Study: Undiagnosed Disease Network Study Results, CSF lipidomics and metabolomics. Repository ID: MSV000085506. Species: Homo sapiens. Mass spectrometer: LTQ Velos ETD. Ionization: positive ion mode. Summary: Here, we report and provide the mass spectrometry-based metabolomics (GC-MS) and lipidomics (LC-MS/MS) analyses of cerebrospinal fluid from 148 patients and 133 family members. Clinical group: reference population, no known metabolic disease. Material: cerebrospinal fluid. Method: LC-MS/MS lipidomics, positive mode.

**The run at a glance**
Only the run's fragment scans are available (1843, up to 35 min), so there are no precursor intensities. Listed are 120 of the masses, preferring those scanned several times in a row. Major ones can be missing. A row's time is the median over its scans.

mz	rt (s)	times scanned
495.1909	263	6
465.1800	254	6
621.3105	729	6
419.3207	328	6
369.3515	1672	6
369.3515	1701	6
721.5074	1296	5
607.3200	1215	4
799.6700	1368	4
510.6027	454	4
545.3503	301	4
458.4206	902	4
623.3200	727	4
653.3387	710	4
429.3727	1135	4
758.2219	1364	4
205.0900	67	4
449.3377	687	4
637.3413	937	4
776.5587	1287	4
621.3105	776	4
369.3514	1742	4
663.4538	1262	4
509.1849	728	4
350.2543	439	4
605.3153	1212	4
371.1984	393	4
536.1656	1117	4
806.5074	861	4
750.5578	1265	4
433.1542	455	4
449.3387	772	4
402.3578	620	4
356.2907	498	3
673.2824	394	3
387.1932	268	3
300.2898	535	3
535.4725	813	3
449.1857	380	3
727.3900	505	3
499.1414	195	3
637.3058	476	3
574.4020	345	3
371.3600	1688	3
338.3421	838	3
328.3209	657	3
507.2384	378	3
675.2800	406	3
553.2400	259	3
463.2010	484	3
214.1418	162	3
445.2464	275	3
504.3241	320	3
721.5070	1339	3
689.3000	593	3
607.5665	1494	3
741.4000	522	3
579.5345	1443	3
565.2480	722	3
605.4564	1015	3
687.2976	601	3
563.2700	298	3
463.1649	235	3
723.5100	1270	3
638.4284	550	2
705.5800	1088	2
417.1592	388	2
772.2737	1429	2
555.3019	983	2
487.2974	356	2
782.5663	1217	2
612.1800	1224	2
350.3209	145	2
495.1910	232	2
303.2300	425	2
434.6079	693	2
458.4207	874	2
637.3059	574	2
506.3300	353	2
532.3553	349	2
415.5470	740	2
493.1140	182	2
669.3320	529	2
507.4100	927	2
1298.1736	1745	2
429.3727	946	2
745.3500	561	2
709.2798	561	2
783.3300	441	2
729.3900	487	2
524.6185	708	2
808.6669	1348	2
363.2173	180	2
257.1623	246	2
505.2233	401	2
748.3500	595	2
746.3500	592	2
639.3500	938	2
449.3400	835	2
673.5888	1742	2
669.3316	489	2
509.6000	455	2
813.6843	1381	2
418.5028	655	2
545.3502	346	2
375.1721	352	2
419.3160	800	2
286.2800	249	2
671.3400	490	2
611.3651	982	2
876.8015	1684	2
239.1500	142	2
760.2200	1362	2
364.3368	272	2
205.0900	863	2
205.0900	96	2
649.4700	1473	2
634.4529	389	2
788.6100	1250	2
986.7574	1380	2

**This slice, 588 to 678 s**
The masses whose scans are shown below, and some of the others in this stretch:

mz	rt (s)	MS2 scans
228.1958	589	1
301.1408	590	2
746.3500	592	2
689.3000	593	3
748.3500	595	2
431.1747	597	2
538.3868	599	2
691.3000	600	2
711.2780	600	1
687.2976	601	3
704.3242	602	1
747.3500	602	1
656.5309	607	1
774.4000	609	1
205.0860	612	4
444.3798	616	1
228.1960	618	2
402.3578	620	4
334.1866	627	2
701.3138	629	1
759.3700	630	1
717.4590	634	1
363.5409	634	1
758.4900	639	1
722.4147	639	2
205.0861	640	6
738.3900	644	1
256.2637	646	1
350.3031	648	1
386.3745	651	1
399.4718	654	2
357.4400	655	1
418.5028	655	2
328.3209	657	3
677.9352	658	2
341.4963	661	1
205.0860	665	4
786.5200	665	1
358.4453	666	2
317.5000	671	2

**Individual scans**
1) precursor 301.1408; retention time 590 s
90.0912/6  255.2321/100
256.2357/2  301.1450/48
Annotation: The ion is C16H22NaO4+. Another ion of the same compound would help confirm this.

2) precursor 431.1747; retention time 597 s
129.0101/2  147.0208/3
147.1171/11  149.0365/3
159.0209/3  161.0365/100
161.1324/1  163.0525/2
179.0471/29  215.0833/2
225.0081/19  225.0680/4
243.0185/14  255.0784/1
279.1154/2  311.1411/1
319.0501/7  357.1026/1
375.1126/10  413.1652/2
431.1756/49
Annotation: Best ion formula, uncertain: C20H33O6P2+.
Peak assignments:
- 147.1171 = C11H15+
- 161.0365 = C6H10O3P+
- 225.0081 = C6H11O5P2+
- 243.0185 = C6H13O6P2+
- 319.0501 = C12H17O6P2+
- 375.1126 = C16H25O6P2+ (loss of C4H8)
- 431.1756 = precursor
Structure candidates for C20H32O6P2 [M+H]+, most likely first:
- COP1OCC2(CO1)COP(Oc1ccc(C(C)(C)C)cc1C(C)(C)C)OC2 (in silico) 0.18
- none of these 0.82

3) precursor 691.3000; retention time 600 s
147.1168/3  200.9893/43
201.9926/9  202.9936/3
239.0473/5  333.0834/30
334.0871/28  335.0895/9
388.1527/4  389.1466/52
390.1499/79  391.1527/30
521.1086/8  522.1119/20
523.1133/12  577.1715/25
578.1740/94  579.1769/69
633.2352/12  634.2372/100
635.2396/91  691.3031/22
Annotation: Precursor loses C4H8 to 635.2396. Tentative formulas, best first: C37H47N4O5S2+, score 0.17. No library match.

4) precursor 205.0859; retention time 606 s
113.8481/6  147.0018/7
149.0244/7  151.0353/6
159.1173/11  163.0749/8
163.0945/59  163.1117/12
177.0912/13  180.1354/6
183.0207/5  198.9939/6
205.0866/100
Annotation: Best ion formula, uncertain: C12H13O3+. A better scan would help confirm this.

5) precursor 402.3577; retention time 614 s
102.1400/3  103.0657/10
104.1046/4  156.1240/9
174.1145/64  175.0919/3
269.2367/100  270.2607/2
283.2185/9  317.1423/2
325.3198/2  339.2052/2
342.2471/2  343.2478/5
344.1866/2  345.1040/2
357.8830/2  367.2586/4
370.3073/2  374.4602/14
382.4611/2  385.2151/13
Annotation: Ion C23H48NO4+, likely [M+H]+ of C23H47NO4; structure open. A better scan would help confirm this.

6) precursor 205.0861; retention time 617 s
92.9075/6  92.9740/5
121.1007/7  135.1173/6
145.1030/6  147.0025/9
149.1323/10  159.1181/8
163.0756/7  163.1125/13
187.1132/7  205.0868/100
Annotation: Best ion formula, uncertain: C12H13O3+. A better scan would help confirm this.

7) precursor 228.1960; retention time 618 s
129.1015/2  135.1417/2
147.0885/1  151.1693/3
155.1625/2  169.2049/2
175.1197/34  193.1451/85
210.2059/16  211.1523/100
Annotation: Best ion formula, uncertain: C13H26NO2+. A better scan would help confirm this. Much of the strong signal is not assigned to this ion.

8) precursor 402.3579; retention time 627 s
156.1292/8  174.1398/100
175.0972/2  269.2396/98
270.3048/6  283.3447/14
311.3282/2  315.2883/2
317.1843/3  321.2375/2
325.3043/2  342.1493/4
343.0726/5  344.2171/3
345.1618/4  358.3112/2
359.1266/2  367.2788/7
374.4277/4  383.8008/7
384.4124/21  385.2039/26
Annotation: The ion is C23H48NO4+. A better scan would help confirm this.

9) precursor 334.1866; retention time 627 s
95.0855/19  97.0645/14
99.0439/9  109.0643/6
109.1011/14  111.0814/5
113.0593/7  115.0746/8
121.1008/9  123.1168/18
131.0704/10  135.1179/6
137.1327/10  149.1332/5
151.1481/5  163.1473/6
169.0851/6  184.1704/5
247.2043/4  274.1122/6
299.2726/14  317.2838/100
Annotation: Best ion formula, uncertain: C15H28NO7+. This spectrum alone may not be enough to confirm it.

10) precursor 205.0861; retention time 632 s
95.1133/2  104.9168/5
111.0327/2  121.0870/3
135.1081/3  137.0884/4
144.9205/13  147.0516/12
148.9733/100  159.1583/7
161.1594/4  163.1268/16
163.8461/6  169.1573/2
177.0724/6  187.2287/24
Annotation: Best ion formula, uncertain: C12H13O3+. A better scan would help confirm this. Much of the strong signal is not assigned to this ion.

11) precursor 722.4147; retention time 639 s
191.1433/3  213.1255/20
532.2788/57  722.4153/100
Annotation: [M+Na]+ of C42H57N3O6; best candidate, uncertain: Antioxidant TH-1790, Cc1cc(C(C)(C)C)c(O)c(C)c1Cn1c(=O)n(Cc2c(C)cc(C(C)(C)C)c(O)c2C)c(=O)n(Cc2c(C)cc(C(C)(C)C)c(O)c2C)c1=O. Class: Benzene and substituted derivatives.
Peak assignments:
- 191.1433 = C13H19O+
- 722.4153 = precursor
Structure candidates for C42H57N3O6 [M+Na]+, most likely first:
- Antioxidant TH-1790, Cc1cc(C(C)(C)C)c(O)c(C)c1Cn1c(=O)n(Cc2c(C)cc(C(C)(C)C)c(O)c2C)c(=O)n(Cc2c(C)cc(C(C)(C)C)c(O)c2C)c1=O 0.57
- CCc1cc(Cn2c(=O)n(Cc3cc(CC)c(O)c(C(C)(C)C)c3)c(=O)n(Cc3cc(CC)c(O)c(C(C)(C)C)c3)c2=O)cc(C(C)(C)C)c1O 0.04
- CC(C)c1cc(Cn2c(=O)n(Cc3cc(C(C)C)c(O)c(C(C)C)c3)c(=O)n(Cc3cc(C(C)C)c(O)c(C(C)C)c3)c2=O)cc(C(C)C)c1O 0.04
- none of these 0.35

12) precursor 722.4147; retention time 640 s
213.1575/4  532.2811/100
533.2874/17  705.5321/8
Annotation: [M+Na]+ of C42H57N3O6; best candidate, uncertain: Antioxidant TH-1790, Cc1cc(C(C)(C)C)c(O)c(C)c1Cn1c(=O)n(Cc2c(C)cc(C(C)(C)C)c(O)c2C)c(=O)n(Cc2c(C)cc(C(C)(C)C)c(O)c2C)c1=O. A better scan would help confirm this.
Structure candidates for C42H57N3O6 [M+Na]+, most likely first:
- Antioxidant TH-1790, Cc1cc(C(C)(C)C)c(O)c(C)c1Cn1c(=O)n(Cc2c(C)cc(C(C)(C)C)c(O)c2C)c(=O)n(Cc2c(C)cc(C(C)(C)C)c(O)c2C)c1=O 0.53
- CCc1cc(Cn2c(=O)n(Cc3cc(CC)c(O)c(C(C)(C)C)c3)c(=O)n(Cc3cc(CC)c(O)c(C(C)(C)C)c3)c2=O)cc(C(C)(C)C)c1O 0.03
- CC(C)c1cc(Cn2c(=O)n(Cc3cc(C(C)C)c(O)c(C(C)C)c3)c(=O)n(Cc3cc(C(C)C)c(O)c(C(C)C)c3)c2=O)cc(C(C)C)c1O 0.03
- none of these 0.41

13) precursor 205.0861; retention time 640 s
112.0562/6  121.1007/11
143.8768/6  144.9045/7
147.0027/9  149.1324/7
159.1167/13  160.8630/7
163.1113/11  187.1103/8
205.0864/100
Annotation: Best ion formula, uncertain: C12H13O3+. A better scan would help confirm this.

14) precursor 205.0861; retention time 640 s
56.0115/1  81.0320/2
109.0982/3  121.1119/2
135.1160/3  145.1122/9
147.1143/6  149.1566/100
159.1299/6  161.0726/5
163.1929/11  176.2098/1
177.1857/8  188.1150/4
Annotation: Best ion formula, uncertain: C12H13O3+. A better scan would help confirm this. Much of the strong signal is not assigned to this ion.

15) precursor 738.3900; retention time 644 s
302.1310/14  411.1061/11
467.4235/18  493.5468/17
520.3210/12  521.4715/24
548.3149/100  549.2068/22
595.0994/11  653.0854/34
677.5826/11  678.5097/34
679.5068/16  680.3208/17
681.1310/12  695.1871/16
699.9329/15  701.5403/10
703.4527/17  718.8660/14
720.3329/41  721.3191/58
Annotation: Comes out with scan 11, and together they fit one molecule, C42H57N3O6, as [M+Na]+ there and [M+K]+ here. So this ion is probably C42H57KN3O6+.

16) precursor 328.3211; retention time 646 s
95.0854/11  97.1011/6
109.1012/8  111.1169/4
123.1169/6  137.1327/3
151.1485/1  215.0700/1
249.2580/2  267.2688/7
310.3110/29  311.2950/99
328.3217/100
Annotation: Likely NAE 18:0, CCCCCCCCCCCCCCCCCC(=O)NCCO or a close isomer (C20H41NO2, [M+H]+). Class: Organonitrogen compounds.
Peak assignments:
- 95.0854 = C7H11+
- 97.1011 = C7H13+
- 109.1012 = C8H13+
- 123.1169 = C9H15+
- 267.2688 = C18H35O+ (loss of C2H7NO)
- 310.3110 = C20H40NO+ (loss of H2O)
- 311.2950 = C20H39O2+ (loss of NH3)
- 328.3217 = precursor

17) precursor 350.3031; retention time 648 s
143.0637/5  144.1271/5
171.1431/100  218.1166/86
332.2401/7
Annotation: The ion is C20H41NNaO2+. Another ion of the same compound would help confirm this.

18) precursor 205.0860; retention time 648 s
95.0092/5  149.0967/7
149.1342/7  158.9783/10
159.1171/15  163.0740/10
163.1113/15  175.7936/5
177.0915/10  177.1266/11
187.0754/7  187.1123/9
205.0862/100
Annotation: Best ion formula, uncertain: C12H13O3+. A better scan would help confirm this.

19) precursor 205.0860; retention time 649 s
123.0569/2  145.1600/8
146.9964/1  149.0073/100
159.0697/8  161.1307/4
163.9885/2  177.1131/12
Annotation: Best ion formula, uncertain: C12H13O3+. A better scan would help confirm this. Much of the strong signal is not assigned to this ion.

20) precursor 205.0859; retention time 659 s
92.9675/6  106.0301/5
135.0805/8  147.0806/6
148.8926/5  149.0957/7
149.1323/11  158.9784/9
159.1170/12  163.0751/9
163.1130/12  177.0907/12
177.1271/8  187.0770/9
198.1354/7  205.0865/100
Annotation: Best ion formula, uncertain: C12H13O3+.

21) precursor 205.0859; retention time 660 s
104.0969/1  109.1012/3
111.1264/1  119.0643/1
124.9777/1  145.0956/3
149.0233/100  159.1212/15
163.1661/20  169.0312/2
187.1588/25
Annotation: Ion C12H13O3+, likely [M+H]+ of C12H12O3; structure open.
Peak assignments:
- 149.0233 = C8H5O3+ (loss of C4H8)

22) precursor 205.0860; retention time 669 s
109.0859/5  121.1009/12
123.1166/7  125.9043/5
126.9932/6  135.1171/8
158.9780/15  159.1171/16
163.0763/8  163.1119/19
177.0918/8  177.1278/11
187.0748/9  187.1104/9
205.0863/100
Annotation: Best ion formula, uncertain: C12H13O3+. A better scan would help confirm this.

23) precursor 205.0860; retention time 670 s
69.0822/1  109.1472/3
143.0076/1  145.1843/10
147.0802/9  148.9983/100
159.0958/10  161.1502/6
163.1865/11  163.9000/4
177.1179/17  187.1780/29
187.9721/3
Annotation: Best ion formula, uncertain: C12H13O3+. A better scan would help confirm this. Much of the strong signal is not assigned to this ion.

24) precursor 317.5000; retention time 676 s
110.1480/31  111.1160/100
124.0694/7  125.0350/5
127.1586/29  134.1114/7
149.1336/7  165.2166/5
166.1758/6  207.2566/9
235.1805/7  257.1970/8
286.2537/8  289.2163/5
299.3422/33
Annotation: Low-mass fragments fit 111.1160 C8H15+. Formula: undetermined. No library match.

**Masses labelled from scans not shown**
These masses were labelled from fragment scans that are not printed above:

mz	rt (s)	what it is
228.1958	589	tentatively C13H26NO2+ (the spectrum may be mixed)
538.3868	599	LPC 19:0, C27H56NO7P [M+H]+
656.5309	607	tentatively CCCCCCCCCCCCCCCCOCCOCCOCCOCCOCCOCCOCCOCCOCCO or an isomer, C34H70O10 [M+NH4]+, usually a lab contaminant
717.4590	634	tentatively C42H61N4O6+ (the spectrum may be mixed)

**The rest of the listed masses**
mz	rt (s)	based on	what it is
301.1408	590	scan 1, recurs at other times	probably C16H22NaO4+ (perhaps background, or a peak's tail)
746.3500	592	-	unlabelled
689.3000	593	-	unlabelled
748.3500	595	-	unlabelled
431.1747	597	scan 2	tentatively C20H33O6P2+
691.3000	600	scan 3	unlabelled
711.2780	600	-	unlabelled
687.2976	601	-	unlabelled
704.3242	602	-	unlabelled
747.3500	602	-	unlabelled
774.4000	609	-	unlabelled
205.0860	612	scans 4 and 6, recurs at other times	tentatively C12H13O3+ (perhaps background, or a peak's tail)
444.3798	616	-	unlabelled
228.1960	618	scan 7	tentatively C13H26NO2+ (the spectrum may be mixed)
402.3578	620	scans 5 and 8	probably C23H47NO4 [M+H]+
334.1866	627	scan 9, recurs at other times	tentatively C15H28NO7+ (perhaps background, or a peak's tail)
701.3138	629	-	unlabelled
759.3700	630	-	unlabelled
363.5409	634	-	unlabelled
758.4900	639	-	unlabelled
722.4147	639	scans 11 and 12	tentatively Antioxidant TH-1790, C42H57N3O6 [M+Na]+, usually a lab contaminant
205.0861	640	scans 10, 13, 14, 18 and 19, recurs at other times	tentatively C12H13O3+ (the spectrum may be mixed) (perhaps background, or a peak's tail)
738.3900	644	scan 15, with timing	probably [M+K]+ of the molecule that gives 722.4147 (tentatively Antioxidant TH-1790), usually a lab contaminant
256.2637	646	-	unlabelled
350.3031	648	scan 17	probably C20H41NNaO2+
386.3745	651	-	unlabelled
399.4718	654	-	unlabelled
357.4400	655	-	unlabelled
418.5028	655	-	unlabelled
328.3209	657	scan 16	likely NAE 18:0 or an isomer, C20H41NO2 [M+H]+
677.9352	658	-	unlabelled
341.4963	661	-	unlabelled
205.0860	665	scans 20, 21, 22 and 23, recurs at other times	probably C12H12O3 [M+H]+ (perhaps background, or a peak's tail)
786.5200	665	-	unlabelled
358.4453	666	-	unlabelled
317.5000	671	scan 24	unlabelled

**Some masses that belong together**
- At 639 s, 2 masses probably come from one molecule, tentatively Antioxidant TH-1790 (C42H57N3O6), usually a lab contaminant: 722.4147 [M+Na]+ and 738.3900 [M+K]+.